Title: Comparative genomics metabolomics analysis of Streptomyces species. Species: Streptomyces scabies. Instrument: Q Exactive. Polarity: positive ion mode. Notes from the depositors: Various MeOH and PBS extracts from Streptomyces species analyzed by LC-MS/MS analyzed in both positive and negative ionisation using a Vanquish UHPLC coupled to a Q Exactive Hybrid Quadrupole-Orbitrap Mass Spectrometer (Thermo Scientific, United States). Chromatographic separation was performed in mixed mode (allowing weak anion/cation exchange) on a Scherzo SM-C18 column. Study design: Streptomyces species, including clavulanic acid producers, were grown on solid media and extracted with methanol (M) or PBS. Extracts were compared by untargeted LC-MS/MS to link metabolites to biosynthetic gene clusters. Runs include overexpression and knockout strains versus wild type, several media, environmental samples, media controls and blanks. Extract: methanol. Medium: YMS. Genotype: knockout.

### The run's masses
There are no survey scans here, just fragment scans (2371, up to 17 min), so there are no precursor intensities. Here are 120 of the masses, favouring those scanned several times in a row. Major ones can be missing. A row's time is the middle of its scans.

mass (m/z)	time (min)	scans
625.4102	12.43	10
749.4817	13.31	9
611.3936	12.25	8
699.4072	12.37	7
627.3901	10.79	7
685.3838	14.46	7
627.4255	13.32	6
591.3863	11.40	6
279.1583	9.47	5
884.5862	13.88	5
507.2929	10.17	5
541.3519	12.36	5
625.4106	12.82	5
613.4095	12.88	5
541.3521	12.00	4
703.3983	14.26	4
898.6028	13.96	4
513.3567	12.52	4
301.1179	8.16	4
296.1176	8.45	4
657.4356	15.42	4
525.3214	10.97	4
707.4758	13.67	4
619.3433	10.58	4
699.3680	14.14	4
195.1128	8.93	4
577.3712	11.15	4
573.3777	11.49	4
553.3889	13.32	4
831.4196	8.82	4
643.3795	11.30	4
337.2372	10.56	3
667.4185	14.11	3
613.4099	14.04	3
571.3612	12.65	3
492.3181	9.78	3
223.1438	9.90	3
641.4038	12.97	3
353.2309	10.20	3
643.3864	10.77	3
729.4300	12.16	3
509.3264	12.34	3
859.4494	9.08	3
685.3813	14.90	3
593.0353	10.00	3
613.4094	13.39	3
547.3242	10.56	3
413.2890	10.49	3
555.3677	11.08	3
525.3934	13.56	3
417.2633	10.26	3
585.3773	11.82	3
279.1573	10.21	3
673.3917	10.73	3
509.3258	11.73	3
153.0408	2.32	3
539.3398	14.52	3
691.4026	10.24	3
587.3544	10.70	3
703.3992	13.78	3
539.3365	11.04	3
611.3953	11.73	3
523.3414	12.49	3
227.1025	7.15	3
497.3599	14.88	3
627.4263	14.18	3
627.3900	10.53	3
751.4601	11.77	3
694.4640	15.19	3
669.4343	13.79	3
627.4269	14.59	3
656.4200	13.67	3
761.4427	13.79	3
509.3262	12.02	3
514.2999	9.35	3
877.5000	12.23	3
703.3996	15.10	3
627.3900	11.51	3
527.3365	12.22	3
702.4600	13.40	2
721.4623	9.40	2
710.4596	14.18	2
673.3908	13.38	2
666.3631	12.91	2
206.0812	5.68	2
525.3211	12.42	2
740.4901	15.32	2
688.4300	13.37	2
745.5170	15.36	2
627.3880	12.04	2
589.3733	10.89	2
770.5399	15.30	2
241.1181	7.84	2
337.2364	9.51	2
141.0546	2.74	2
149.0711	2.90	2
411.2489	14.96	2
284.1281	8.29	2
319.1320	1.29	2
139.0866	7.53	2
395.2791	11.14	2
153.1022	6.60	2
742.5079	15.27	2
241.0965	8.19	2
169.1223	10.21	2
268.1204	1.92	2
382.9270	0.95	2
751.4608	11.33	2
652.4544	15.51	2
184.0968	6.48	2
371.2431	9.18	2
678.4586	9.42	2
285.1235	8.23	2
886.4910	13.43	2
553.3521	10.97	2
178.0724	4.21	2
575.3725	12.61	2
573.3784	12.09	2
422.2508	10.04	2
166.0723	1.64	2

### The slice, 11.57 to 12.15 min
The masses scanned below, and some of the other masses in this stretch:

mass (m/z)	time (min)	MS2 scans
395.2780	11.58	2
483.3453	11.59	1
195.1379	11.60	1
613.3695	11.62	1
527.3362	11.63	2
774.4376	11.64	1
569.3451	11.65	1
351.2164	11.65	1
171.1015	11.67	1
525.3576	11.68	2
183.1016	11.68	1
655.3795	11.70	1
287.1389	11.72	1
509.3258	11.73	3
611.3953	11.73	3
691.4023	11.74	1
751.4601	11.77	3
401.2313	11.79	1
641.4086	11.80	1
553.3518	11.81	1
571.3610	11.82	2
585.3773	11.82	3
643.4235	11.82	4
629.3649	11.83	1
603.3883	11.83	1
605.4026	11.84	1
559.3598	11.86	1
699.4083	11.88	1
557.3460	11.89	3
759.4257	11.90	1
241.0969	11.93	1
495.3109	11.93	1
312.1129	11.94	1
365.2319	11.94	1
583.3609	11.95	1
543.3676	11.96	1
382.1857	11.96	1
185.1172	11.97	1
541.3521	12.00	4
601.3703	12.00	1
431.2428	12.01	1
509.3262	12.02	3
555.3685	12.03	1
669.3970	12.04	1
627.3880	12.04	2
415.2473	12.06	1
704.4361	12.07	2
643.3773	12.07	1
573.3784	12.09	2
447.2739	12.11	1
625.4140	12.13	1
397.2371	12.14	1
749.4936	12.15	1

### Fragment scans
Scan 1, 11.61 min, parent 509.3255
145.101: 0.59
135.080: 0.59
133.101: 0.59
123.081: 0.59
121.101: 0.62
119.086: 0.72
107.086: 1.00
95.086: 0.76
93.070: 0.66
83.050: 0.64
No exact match. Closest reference: a known compound, C#CCOC(=O)C1(C)CCC2(C)CCC3(C)C(=C2C1)CC(=O)C1C2(C)CCC(OC(C)=O)C(C)(C)C2CCC13C ([M+H]+ 551.3731), shifted by -42.0470 (-C3H6). (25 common, 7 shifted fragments) Formula C32H44O5, [M+H]+. The link is tentative.
Peak formulas, by exact mass:
145.101 = C11H13+
135.080 = C9H11O+
133.101 = C10H13+
123.081 = C8H11O+
121.101 = C9H13+
119.086 = C9H11+
107.086 = C8H11+
95.086 = C7H11+
93.070 = C7H9+
83.050 = C5H7O+

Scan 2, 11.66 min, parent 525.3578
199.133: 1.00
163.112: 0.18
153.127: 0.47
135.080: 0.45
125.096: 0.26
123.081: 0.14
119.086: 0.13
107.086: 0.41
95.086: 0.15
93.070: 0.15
Ion formula C33H49O5+; adduct and structure open.
Peak formulas, by exact mass:
199.133 = C11H19O3+
163.112 = C11H15O+
153.127 = C10H17O+
135.080 = C9H11O+
125.096 = C8H13O+
123.081 = C8H11O+
119.086 = C9H11+
107.086 = C8H11+
95.086 = C7H11+
93.070 = C7H9+

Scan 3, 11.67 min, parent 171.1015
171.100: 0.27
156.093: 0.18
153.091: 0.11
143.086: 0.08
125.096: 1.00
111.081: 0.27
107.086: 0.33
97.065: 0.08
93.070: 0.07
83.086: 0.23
Ion formula C9H15O3+; adduct and structure open.
Peak formulas, by exact mass:
171.100 = C9H15O3+ precursor
153.091 = C9H13O2+ (loss of H2O)
125.096 = C8H13O+ (loss of CH2O2)
111.081 = C7H11O+ (loss of C2H4O2)
107.086 = C8H11+ (loss of CH2O2 + H2O)
97.065 = C6H9O+ (loss of C3H6O2)
93.070 = C7H9+ (loss of C2H6O3)
83.086 = C6H11+ (loss of C3H4O3)

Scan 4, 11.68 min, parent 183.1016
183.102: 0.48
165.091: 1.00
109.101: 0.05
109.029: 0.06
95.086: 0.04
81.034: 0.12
Ion C10H15O3+, likely [M+H]+ of C10H14O3; structure open.
Peak formulas, by exact mass:
183.102 = C10H15O3+ precursor
165.091 = C10H13O2+ (loss of H2O)
109.101 = C8H13+ (loss of C2H2O3)
109.029 = C6H5O2+ (loss of C4H10O)
95.086 = C7H11+ (loss of C3H4O3)
81.034 = C5H5O+

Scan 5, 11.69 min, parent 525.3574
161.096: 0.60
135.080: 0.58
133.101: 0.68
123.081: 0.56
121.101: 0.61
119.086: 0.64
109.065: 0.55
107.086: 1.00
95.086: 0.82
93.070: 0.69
Ion formula C33H49O5+; adduct and structure open.
Peak formulas, by exact mass:
161.096 = C11H13O+
135.080 = C9H11O+
133.101 = C10H13+
123.081 = C8H11O+
121.101 = C9H13+
119.086 = C9H11+
109.065 = C7H9O+
107.086 = C8H11+
95.086 = C7H11+
93.070 = C7H9+

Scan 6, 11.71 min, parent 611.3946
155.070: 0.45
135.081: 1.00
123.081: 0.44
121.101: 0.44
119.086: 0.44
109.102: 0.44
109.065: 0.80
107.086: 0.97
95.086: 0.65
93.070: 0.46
By mass alone: 155.070 C8H11O3+, 135.081 C9H11O+, 123.081 C8H11O+, 121.101 C9H13+, 119.086 C9H11+, 109.102 C8H13+, 109.065 C7H9O+, 107.086 C8H11+, 95.086 C7H11+, 93.070 C7H9+.

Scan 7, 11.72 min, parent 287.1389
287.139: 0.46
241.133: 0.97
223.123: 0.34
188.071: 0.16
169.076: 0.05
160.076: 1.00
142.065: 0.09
Ion C16H19N2O3+, likely [M+H]+ of C16H18N2O3; structure open.
Peak formulas, by exact mass:
287.139 = C16H19N2O3+ precursor
241.133 = C15H17N2O+ (loss of CH2O2)
223.123 = C15H15N2+ (loss of CH2O2 + H2O)
188.071 = C11H10NO2+ (loss of C5H9NO)
169.076 = C11H9N2+
160.076 = C10H10NO+
142.065 = C10H8N+
Ranked candidates for C16H18N2O3 [M+H]+:
Cc1cc(C(=O)NC(C(=O)O)C(C)C)nc2ccccc12 (in silico) 15%
something else 85%

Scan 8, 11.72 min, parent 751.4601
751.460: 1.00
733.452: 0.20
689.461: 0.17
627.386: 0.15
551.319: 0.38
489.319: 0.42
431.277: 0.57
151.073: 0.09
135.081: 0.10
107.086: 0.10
Tentative composition C39H68NaO12+.
Peak formulas, by exact mass:
751.460 = C39H68NaO12+ precursor
733.452 = C39H66NaO11+ (loss of H2O)
689.461 = C38H66NaO9+ (loss of CH2O3)
551.319 = C28H48NaO9+
489.319 = C27H46NaO6+
431.277 = C24H40NaO5+
151.073 = C7H12NaO2+
135.081 = C9H11O+
107.086 = C8H11+
Ranked candidates for C39H68O12 [M+Na]+:
CCC1(C2OC(C3OC(CO)(OCCOC)C(C)CC3C)CC2C)CCC(C2(C)CCC3(CC(O)C(C)C(C(C)C(OC)C(C)C(=O)O)O3)O2)O1 10%
something else 90%

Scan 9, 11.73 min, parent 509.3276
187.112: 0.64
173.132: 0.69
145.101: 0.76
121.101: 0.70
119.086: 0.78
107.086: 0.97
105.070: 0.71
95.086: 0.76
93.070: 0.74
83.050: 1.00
Level 3: related to the [M+H]+ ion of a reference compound, C#CCOC(=O)C1(C)CCC2(C)CCC3(C)C(=C2C1)CC(=O)C1C2(C)CCC(OC(C)=O)C(C)(C)C2CCC13C, with -C3H6 (-42.0470 Da). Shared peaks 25, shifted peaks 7. Likely C32H44O5, observed as [M+H]+. The scaffold is a hypothesis.
Peak formulas, by exact mass:
173.132 = C13H17+
145.101 = C11H13+
121.101 = C9H13+
119.086 = C9H11+
107.086 = C8H11+
105.070 = C8H9+
95.086 = C7H11+
93.070 = C7H9+
83.050 = C5H7O+

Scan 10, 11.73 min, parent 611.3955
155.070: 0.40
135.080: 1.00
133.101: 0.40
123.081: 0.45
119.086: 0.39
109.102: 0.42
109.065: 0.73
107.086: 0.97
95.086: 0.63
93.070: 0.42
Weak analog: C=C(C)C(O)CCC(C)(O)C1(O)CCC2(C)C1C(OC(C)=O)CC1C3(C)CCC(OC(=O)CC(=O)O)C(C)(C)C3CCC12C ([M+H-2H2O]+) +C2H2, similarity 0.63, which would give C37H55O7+. Tentative formulas, best first: C37H55O7+, score 0.22. By mass alone: 155.070 C8H11O3+, 135.080 C9H11O+, 133.101 C10H13+, 123.081 C8H11O+, 119.086 C9H11+, 109.102 C8H13+, 109.065 C7H9O+, 107.086 C8H11+, 95.086 C7H11+, 93.070 C7H9+.

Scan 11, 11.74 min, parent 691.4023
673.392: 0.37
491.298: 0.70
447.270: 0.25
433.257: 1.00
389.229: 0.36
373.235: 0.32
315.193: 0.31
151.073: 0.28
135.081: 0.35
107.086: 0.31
Precursor loses H2O to 673.392. By mass alone: 135.081 C9H11O+, 107.086 C8H11+.

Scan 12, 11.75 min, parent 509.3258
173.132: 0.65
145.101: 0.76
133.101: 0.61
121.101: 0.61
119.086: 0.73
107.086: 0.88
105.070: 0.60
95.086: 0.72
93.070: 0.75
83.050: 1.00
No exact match. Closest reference: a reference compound, C#CCOC(=O)C1(C)CCC2(C)CCC3(C)C(=C2C1)CC(=O)C1C2(C)CCC(OC(C)=O)C(C)(C)C2CCC13C ([M+H]+ 551.3731), shifted by -42.0470 (-C3H6). 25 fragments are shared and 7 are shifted. That gives C32H44O5 ([M+H]+). The formula is firmer than the structure.
Peak formulas, by exact mass:
173.132 = C13H17+
145.101 = C11H13+
133.101 = C10H13+
121.101 = C9H13+
119.086 = C9H11+
107.086 = C8H11+
105.070 = C8H9+
95.086 = C7H11+
93.070 = C7H9+
83.050 = C5H7O+

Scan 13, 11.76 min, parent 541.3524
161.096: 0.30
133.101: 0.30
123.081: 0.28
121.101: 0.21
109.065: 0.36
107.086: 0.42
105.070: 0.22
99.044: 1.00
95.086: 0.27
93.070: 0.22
Tentatively Leptomycin, CCC(C=CC1OC(=O)C=CC1C)=CC(C)CC=CC(C)=CC(C)C(=O)C(C)C(O)C(C)CC(C)=CC(=O)O or a related isomer (C33H48O6, [M+H]+).
Peak formulas, by exact mass:
161.096 = C11H13O+
133.101 = C10H13+
123.081 = C8H11O+
121.101 = C9H13+
109.065 = C7H9O+
107.086 = C8H11+
105.070 = C8H9+
99.044 = C5H7O2+
95.086 = C7H11+
93.070 = C7H9+
Ranked candidates for C33H48O6 [M+H]+:
Leptomycin, CCC(C=CC1OC(=O)C=CC1C)=CC(C)CC=CC(C)=CC(C)C(=O)C(C)C(O)C(C)CC(C)=CC(=O)O 26%
CCC1OC(C(C)=CC(C)C2OC(=O)C(OC)=CC(C)=CC(C)C(O)C(C)CC=CC=CC2OC)=CC=C1C 5%
something else 69%

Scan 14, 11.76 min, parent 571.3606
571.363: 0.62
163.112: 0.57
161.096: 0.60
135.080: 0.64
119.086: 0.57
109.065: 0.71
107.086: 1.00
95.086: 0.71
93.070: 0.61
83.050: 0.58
Ion C34H51O7+, likely [M+H]+ of C34H50O7; structure open.
Peak formulas, by exact mass:
571.363 = C34H51O7+ precursor
163.112 = C11H15O+
161.096 = C11H13O+
135.080 = C9H11O+
119.086 = C9H11+
109.065 = C7H9O+
107.086 = C8H11+
95.086 = C7H11+
93.070 = C7H9+
83.050 = C5H7O+
Ranked candidates for C34H50O7 [M+H]+:
carbenoxolone, CC1(C(=O)O)CCC2(C)CCC3(C)C(=CC(=O)C4C5(C)CCC(OC(=O)CCC(=O)O)C(C)(C)C5CCC43C)C2C1 19%
something else 81%

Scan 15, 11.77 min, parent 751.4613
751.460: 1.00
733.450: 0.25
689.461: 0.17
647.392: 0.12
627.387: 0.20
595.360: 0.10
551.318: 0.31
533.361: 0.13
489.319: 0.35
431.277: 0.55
Tentative composition C39H68NaO12+.
Peak formulas, by exact mass:
751.460 = C39H68NaO12+ precursor
733.450 = C39H66NaO11+ (loss of H2O)
689.461 = C38H66NaO9+ (loss of CH2O3)
489.319 = C27H46NaO6+
431.277 = C24H40NaO5+
Ranked candidates for C39H68O12 [M+Na]+:
CCC1(C2OC(C3OC(CO)(OCCOC)C(C)CC3C)CC2C)CCC(C2(C)CCC3(CC(O)C(C)C(C(C)C(OC)C(C)C(=O)O)O3)O2)O1 10%
something else 90%

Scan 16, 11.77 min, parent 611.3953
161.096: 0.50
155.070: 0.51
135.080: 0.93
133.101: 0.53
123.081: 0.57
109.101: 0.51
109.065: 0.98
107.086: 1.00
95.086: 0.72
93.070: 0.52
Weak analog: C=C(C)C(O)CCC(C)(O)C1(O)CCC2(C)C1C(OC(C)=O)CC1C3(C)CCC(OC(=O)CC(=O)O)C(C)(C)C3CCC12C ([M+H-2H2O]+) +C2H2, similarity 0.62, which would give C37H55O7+. Tentative formulas, best first: C37H55O7+, score 0.29. By mass alone: 161.096 C11H13O+, 155.070 C8H11O3+, 135.080 C9H11O+, 133.101 C10H13+, 123.081 C8H11O+, 109.101 C8H13+, 109.065 C7H9O+, 107.086 C8H11+, 95.086 C7H11+, 93.070 C7H9+.

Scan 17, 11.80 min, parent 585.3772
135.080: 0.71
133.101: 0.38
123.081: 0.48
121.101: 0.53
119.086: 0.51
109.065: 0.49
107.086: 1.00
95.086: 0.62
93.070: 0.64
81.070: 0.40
Level 3: related to the [M+H]+ ion of Alisol C monoacetate, CC(=O)OC(CC(C)C1=C2CC(O)C3C4(C)CCC(=O)C(C)(C)C4CCC3(C)C2(C)CC1=O)C1OC1(C)C, with +C3H4O (+56.0262 Da). 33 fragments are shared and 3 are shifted. So [M+H]+ of C35H52O7. The formula is firmer than the structure.
Peak formulas, by exact mass:
135.080 = C9H11O+
133.101 = C10H13+
123.081 = C8H11O+
121.101 = C9H13+
119.086 = C9H11+
109.065 = C7H9O+
107.086 = C8H11+
95.086 = C7H11+
93.070 = C7H9+
81.070 = C6H9+

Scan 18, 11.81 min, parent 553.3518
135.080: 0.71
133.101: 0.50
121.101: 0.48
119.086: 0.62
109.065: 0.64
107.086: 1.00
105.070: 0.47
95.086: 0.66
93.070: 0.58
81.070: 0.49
Elutes with scan 14, and the two masses fit one molecule, C34H50O7, as [M+H]+ there and [M+H-H2O]+ here. So this ion is probably C34H49O6+.
Peak formulas, by exact mass:
135.080 = C9H11O+
133.101 = C10H13+
121.101 = C9H13+
119.086 = C9H11+
109.065 = C7H9O+
107.086 = C8H11+
105.070 = C8H9+
95.086 = C7H11+
93.070 = C7H9+
81.070 = C6H9+

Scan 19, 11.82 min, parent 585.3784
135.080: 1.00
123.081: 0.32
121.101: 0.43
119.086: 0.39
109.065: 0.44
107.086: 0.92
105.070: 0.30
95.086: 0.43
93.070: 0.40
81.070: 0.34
Level 3: related to the [M+H]+ ion of Alisol C monoacetate, CC(=O)OC(CC(C)C1=C2CC(O)C3C4(C)CCC(=O)C(C)(C)C4CCC3(C)C2(C)CC1=O)C1OC1(C)C, with +C3H4O (+56.0262 Da). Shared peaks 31, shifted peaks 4. Formula C35H52O7, [M+H]+. The formula is firmer than the structure.
Peak formulas, by exact mass:
135.080 = C9H11O+
123.081 = C8H11O+
121.101 = C9H13+
119.086 = C9H11+
109.065 = C7H9O+
107.086 = C8H11+
105.070 = C8H9+
95.086 = C7H11+
93.070 = C7H9+
81.070 = C6H9+

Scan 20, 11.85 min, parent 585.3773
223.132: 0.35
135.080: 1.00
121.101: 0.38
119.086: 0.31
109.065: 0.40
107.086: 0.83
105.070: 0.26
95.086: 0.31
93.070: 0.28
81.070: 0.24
Ion formula C35H53O7+; adduct and structure open.
Peak formulas, by exact mass:
135.080 = C9H11O+
121.101 = C9H13+
119.086 = C9H11+
109.065 = C7H9O+
107.086 = C8H11+
105.070 = C8H9+
95.086 = C7H11+
93.070 = C7H9+
81.070 = C6H9+

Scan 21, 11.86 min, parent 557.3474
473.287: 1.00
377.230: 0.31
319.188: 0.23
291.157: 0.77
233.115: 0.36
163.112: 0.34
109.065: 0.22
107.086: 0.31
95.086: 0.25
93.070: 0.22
Ion C33H49O7+, likely [M+H]+ of C33H48O7; structure open.
Peak formulas, by exact mass:
163.112 = C11H15O+
109.065 = C7H9O+
107.086 = C8H11+
95.086 = C7H11+
93.070 = C7H9+
Ranked candidates for C33H48O7 [M+H]+:
Kazusamycin, CCC(C=CC1OC(=O)C=CC1C)=CC(C)CC=CC(C)=CC(CO)C(=O)C(C)C(O)C(C)CC(C)=CC(=O)O 10%
something else 90%

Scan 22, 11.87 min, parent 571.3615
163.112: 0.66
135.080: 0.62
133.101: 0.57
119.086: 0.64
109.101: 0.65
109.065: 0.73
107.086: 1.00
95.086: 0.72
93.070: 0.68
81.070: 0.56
Ion C34H51O7+, likely [M+H]+ of C34H50O7; structure open.
Peak formulas, by exact mass:
163.112 = C11H15O+
135.080 = C9H11O+
133.101 = C10H13+
119.086 = C9H11+
109.101 = C8H13+
109.065 = C7H9O+
107.086 = C8H11+
95.086 = C7H11+
93.070 = C7H9+
81.070 = C6H9+
Ranked candidates for C34H50O7 [M+H]+:
carbenoxolone, CC1(C(=O)O)CCC2(C)CCC3(C)C(=CC(=O)C4C5(C)CCC(OC(=O)CCC(=O)O)C(C)(C)C5CCC43C)C2C1 19%
something else 81%

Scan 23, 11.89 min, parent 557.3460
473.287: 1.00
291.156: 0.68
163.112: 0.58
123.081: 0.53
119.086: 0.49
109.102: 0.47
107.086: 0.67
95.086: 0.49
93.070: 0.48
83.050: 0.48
Ion C33H49O7+, likely [M+H]+ of C33H48O7; structure open.
Peak formulas, by exact mass:
163.112 = C11H15O+
123.081 = C8H11O+
119.086 = C9H11+
109.102 = C8H13+
107.086 = C8H11+
95.086 = C7H11+
93.070 = C7H9+
83.050 = C5H7O+
Ranked candidates for C33H48O7 [M+H]+:
Kazusamycin, CCC(C=CC1OC(=O)C=CC1C)=CC(C)CC=CC(C)=CC(CO)C(=O)C(C)C(O)C(C)CC(C)=CC(=O)O 10%
something else 90%

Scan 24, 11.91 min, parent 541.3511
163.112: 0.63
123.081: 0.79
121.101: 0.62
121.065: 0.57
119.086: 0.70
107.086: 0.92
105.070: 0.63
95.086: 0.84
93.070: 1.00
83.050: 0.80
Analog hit: Cucurbitacin IIb | CC(C)(O)CCC(=O)C(C)(O)C1C(O)CC2(C)C3CC=C4C(CC(O)C(O)C4(C)C)C3(C)C(=O)CC12C | [M+H-2H2O]+ | delta +56.0262 | +C3H4O. 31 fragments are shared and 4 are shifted. Ion formula C33H49O6+. The scaffold is a hypothesis.
Peak formulas, by exact mass:
163.112 = C11H15O+
123.081 = C8H11O+
121.101 = C9H13+
121.065 = C8H9O+
119.086 = C9H11+
107.086 = C8H11+
105.070 = C8H9+
95.086 = C7H11+
93.070 = C7H9+
83.050 = C5H7O+

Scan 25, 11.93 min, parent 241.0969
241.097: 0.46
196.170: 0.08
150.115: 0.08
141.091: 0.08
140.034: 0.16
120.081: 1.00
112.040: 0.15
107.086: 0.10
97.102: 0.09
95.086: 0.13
Tentative composition C14H13N2O2+.
Peak formulas, by exact mass:
241.097 = C14H13N2O2+ precursor
120.081 = C8H10N+
112.040 = C5H6NO2+

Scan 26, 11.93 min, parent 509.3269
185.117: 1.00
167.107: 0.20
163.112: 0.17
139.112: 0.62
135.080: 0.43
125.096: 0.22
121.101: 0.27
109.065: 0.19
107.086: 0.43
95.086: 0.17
Tentative composition C32H45O5+. A better scan would help confirm this.
Peak formulas, by exact mass:
185.117 = C10H17O3+
167.107 = C10H15O2+
163.112 = C11H15O+
139.112 = C9H15O+
135.080 = C9H11O+
125.096 = C8H13O+
121.101 = C9H13+
109.065 = C7H9O+
107.086 = C8H11+
95.086 = C7H11+

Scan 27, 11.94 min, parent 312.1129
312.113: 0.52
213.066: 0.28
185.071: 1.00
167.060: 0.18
Ion C20H14N3O+, likely [M+H]+ of C20H13N3O; structure open.
Peak formulas, by exact mass:
312.113 = C20H14N3O+ precursor
185.071 = C11H9N2O+
167.060 = C11H7N2+
Ranked candidates for C20H13N3O [M+H]+:
(1H-Indol-3-yl)(9H-pyrido[3,4-b]indol-1-yl)methanone, O=C(c1c[nH]c2ccccc12)c1nccc2c1[nH]c1ccccc12 16%
Marinoquinoline F, O=C(c1c[nH]c2ccccc12)c1nc2ccccc2c2cc[nH]c12 10%
something else 74%

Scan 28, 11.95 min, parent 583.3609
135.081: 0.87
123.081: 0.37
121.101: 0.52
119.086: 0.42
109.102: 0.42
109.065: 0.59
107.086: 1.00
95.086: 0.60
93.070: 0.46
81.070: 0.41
The ion is best explained as C35H51O7+.
Peak formulas, by exact mass:
135.081 = C9H11O+
123.081 = C8H11O+
121.101 = C9H13+
119.086 = C9H11+
109.102 = C8H13+
109.065 = C7H9O+
107.086 = C8H11+
95.086 = C7H11+
93.070 = C7H9+
81.070 = C6H9+

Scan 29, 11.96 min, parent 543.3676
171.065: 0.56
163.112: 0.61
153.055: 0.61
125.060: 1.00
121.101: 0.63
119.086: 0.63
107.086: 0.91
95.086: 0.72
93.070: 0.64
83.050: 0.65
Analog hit: alisol A 24-acetate | CC(=O)OC(C(O)CC(C)C1=C2CC(O)C3C4(C)CCC(=O)C(C)(C)C4CCC3(C)C2(C)CC1)C(C)(C)O | [M+H-H2O]+ | delta +27.9949 | +CO. 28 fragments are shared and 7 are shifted. That gives C33H51O6+. The scaffold is a hypothesis.
Peak formulas, by exact mass:
163.112 = C11H15O+
125.060 = C7H9O2+
121.101 = C9H13+
119.086 = C9H11+
107.086 = C8H11+
95.086 = C7H11+
93.070 = C7H9+
83.050 = C5H7O+

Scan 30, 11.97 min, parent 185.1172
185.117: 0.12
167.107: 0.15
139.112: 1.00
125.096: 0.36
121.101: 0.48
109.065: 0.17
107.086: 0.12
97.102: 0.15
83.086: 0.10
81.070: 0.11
Ion formula C10H17O3+; adduct and structure open.
Peak formulas, by exact mass:
185.117 = C10H17O3+ precursor
167.107 = C10H15O2+ (loss of H2O)
139.112 = C9H15O+ (loss of CH2O2)
125.096 = C8H13O+ (loss of C2H4O2)
121.101 = C9H13+ (loss of CH2O2 + H2O)
109.065 = C7H9O+ (loss of C3H8O2)
107.086 = C8H11+ (loss of C2H6O3)
97.102 = C7H13+ (loss of C3H4O3)
83.086 = C6H11+
81.070 = C6H9+

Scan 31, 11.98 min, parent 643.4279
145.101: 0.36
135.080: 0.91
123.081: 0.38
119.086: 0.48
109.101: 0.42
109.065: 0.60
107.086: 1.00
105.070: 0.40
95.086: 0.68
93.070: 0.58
Tentative formulas, best first: C31H63O13+, score 0.24; C32H59N4O9+, score 0.13. By mass alone: 145.101 C11H13+, 135.080 C9H11O+, 123.081 C8H11O+, 119.086 C9H11+, 109.101 C8H13+, 109.065 C7H9O+, 107.086 C8H11+, 105.070 C8H9+, 95.086 C7H11+, 93.070 C7H9+.

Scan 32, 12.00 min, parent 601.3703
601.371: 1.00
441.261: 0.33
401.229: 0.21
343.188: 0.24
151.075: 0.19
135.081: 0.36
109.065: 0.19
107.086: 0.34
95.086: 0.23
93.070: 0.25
Tentative formulas, best first: C30H53N2O10+, score 0.14. By mass alone: 135.081 C9H11O+, 109.065 C7H9O+, 107.086 C8H11+, 95.086 C7H11+, 93.070 C7H9+.

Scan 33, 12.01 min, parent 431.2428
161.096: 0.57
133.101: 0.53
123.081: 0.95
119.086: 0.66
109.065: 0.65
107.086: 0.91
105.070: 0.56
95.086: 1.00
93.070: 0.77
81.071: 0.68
Ion C25H35O6+, likely [M+H]+ of C25H34O6; structure open.
Peak formulas, by exact mass:
161.096 = C11H13O+
133.101 = C10H13+
123.081 = C8H11O+
119.086 = C9H11+
109.065 = C7H9O+
107.086 = C8H11+
105.070 = C8H9+
95.086 = C7H11+
93.070 = C7H9+
81.071 = C6H9+

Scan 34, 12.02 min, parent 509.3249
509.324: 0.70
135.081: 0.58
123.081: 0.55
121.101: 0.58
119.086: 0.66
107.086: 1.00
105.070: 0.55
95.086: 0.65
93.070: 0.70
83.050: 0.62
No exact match. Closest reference: Alisol F 24-acetate, CC(=O)OC(C1CC(C)C2=C3CC(O)C4C5(C)CCC(=O)C(C)(C)C5CCC4(C)C3(C)CC2O1)C(C)(C)O ([M+H-H2O]+ 513.3575), shifted by -4.0313 (-H4). (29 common, 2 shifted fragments) That gives C32H45O5+. The formula is firmer than the structure.
Peak formulas, by exact mass:
509.324 = C32H45O5+ precursor
123.081 = C8H11O+
121.101 = C9H13+
119.086 = C9H11+
107.086 = C8H11+
105.070 = C8H9+
95.086 = C7H11+
93.070 = C7H9+
83.050 = C5H7O+

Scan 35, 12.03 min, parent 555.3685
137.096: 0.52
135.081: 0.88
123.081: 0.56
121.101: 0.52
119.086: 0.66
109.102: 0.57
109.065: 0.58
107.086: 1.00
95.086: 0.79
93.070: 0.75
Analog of Alisol C monoacetate (CC(=O)OC(CC(C)C1=C2CC(O)C3C4(C)CCC(=O)C(C)(C)C4CCC3(C)C2(C)CC1=O)C1OC1(C)C); mass difference +26.0157, +C2H2. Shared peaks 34, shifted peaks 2. Ion C34H51O6+, neutral C34H50O6. Suggests C2H2 more (two carbons and a double bond). The scaffold is a hypothesis.
Peak formulas, by exact mass:
137.096 = C9H13O+
135.081 = C9H11O+
123.081 = C8H11O+
121.101 = C9H13+
119.086 = C9H11+
109.102 = C8H13+
109.065 = C7H9O+
107.086 = C8H11+
95.086 = C7H11+
93.070 = C7H9+

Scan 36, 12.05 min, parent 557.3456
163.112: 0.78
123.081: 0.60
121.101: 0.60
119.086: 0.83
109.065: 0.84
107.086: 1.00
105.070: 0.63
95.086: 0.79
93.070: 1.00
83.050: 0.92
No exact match. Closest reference: Enoxolone, CC1(C(=O)O)CCC2(C)CCC3(C)C(=C2C1)CC(=O)C1C2(C)CCC(O)C(C)(C)C2CCC13C ([M+H]+ 471.3469), shifted by +86.0004 (+C3H2O3). (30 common, 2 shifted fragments) Formula C33H48O7, [M+H]+. The scaffold is a hypothesis.
Peak formulas, by exact mass:
123.081 = C8H11O+
121.101 = C9H13+
119.086 = C9H11+
109.065 = C7H9O+
107.086 = C8H11+
105.070 = C8H9+
95.086 = C7H11+
93.070 = C7H9+
83.050 = C5H7O+

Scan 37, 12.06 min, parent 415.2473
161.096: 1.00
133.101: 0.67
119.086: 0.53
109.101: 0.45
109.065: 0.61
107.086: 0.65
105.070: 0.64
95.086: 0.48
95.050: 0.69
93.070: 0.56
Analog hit: Atranone B | COC1=C(C(C)C)C2CC=C(C)C3OC(C)(O)C4C(=O)OC(=C(C)CCC2(C)OC1=O)C34 | [M+H]+ | delta -31.9898 | -O2. (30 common, 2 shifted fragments) Formula C25H34O5, [M+H]+. Treat the relationship as a lead only.
Peak formulas, by exact mass:
161.096 = C11H13O+
133.101 = C10H13+
119.086 = C9H11+
109.101 = C8H13+
109.065 = C7H9O+
107.086 = C8H11+
105.070 = C8H9+
95.086 = C7H11+
95.050 = C6H7O+
93.070 = C7H9+

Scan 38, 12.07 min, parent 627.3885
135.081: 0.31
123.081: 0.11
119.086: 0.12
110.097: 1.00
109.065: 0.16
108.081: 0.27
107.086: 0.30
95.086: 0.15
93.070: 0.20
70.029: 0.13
Tentative composition C37H55O8+. This ion alone may not settle the call.
Peak formulas, by exact mass:
135.081 = C9H11O+
123.081 = C8H11O+
119.086 = C9H11+
109.065 = C7H9O+
107.086 = C8H11+
95.086 = C7H11+
93.070 = C7H9+

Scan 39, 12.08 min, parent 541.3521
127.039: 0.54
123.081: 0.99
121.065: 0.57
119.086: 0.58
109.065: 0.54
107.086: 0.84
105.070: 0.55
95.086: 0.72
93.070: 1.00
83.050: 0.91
Ion formula C33H49O6+; adduct and structure open.
Peak formulas, by exact mass:
127.039 = C6H7O3+
123.081 = C8H11O+
121.065 = C8H9O+
119.086 = C9H11+
109.065 = C7H9O+
107.086 = C8H11+
105.070 = C8H9+
95.086 = C7H11+
93.070 = C7H9+
83.050 = C5H7O+

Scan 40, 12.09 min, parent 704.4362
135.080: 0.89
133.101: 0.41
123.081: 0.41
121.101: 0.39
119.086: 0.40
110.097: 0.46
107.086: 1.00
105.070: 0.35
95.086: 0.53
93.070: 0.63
Tentative composition C39H62NO10+.
Peak formulas, by exact mass:
135.080 = C9H11O+
133.101 = C10H13+
123.081 = C8H11O+
121.101 = C9H13+
119.086 = C9H11+
110.097 = C7H12N+
107.086 = C8H11+
105.070 = C8H9+
95.086 = C7H11+
93.070 = C7H9+

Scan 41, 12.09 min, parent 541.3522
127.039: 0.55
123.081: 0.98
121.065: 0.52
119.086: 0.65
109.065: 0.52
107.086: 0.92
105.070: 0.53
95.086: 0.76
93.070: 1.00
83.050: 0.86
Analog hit: Cucurbitacin IIb | CC(C)(O)CCC(=O)C(C)(O)C1C(O)CC2(C)C3CC=C4C(CC(O)C(O)C4(C)C)C3(C)C(=O)CC12C | [M+H-2H2O]+ | delta +56.0262 | +C3H4O. (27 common, 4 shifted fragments) Ion formula C33H49O6+. Treat the relationship as a lead only.
Peak formulas, by exact mass:
123.081 = C8H11O+
121.065 = C8H9O+
119.086 = C9H11+
109.065 = C7H9O+
107.086 = C8H11+
105.070 = C8H9+
95.086 = C7H11+
93.070 = C7H9+
83.050 = C5H7O+

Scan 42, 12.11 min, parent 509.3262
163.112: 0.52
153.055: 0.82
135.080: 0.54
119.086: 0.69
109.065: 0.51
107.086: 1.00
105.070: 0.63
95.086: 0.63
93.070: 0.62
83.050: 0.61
Tentative composition C32H45O5+.
Peak formulas, by exact mass:
163.112 = C11H15O+
153.055 = C8H9O3+
135.080 = C9H11O+
119.086 = C9H11+
109.065 = C7H9O+
107.086 = C8H11+
105.070 = C8H9+
95.086 = C7H11+
93.070 = C7H9+
83.050 = C5H7O+

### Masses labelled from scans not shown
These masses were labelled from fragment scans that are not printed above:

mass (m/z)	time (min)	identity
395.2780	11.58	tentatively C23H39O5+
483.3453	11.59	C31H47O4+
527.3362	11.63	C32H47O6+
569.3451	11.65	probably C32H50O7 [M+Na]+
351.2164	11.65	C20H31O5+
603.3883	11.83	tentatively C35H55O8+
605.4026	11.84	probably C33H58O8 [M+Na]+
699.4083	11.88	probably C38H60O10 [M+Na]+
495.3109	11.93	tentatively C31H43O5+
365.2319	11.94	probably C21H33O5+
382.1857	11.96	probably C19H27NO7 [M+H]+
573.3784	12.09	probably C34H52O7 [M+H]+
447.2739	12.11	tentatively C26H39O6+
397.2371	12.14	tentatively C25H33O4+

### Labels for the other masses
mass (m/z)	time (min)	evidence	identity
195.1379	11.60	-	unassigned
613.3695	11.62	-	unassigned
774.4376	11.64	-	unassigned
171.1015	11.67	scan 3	C9H15O3+
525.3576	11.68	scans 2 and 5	C33H49O5+
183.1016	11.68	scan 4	probably C10H14O3 [M+H]+
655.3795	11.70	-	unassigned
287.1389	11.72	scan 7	probably C16H18N2O3 [M+H]+
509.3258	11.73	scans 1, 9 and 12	probably C32H44O5 [M+H]+
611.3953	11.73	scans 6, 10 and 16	unassigned
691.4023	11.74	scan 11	unassigned
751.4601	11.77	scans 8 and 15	tentatively C39H68NaO12+
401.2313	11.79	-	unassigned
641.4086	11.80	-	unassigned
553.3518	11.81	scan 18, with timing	probably [M+H-H2O]+ of the molecule that gives 571.3610 (C34H50O7)
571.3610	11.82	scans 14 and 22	probably C34H50O7 [M+H]+
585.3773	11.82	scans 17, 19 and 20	probably C35H52O7 [M+H]+
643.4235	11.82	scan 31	unassigned
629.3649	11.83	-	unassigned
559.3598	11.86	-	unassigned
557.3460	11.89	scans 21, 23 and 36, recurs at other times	probably C33H48O7 [M+H]+ (perhaps background, or a peak's tail)
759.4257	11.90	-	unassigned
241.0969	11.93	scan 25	tentatively C14H13N2O2+
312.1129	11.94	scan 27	probably C20H13N3O [M+H]+
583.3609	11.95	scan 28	C35H51O7+
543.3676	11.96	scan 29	C33H51O6+
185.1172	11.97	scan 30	C10H17O3+
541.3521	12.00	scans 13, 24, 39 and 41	tentatively Leptomycin or an isomer, C33H48O6 [M+H]+
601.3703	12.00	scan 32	unassigned
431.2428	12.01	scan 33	probably C25H34O6 [M+H]+
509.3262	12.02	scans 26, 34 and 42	tentatively C32H45O5+
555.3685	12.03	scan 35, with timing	probably [M+H-H2O]+ of the molecule that gives 573.3784 (C34H52O7)
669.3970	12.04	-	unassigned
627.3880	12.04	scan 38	tentatively C37H55O8+
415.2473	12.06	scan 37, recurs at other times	probably C25H34O5 [M+H]+ (perhaps background, or a peak's tail)
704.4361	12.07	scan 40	tentatively C39H62NO10+
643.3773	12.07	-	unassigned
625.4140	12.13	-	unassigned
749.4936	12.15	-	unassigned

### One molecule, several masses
- At 11.82 min, 2 masses probably come from one molecule, C34H50O7: 571.3610 [M+H]+ and 553.3518 [M+H-H2O]+.
- At 12.09 min, 2 masses probably come from one molecule, C34H52O7: 573.3784 [M+H]+ and 555.3685 [M+H-H2O]+.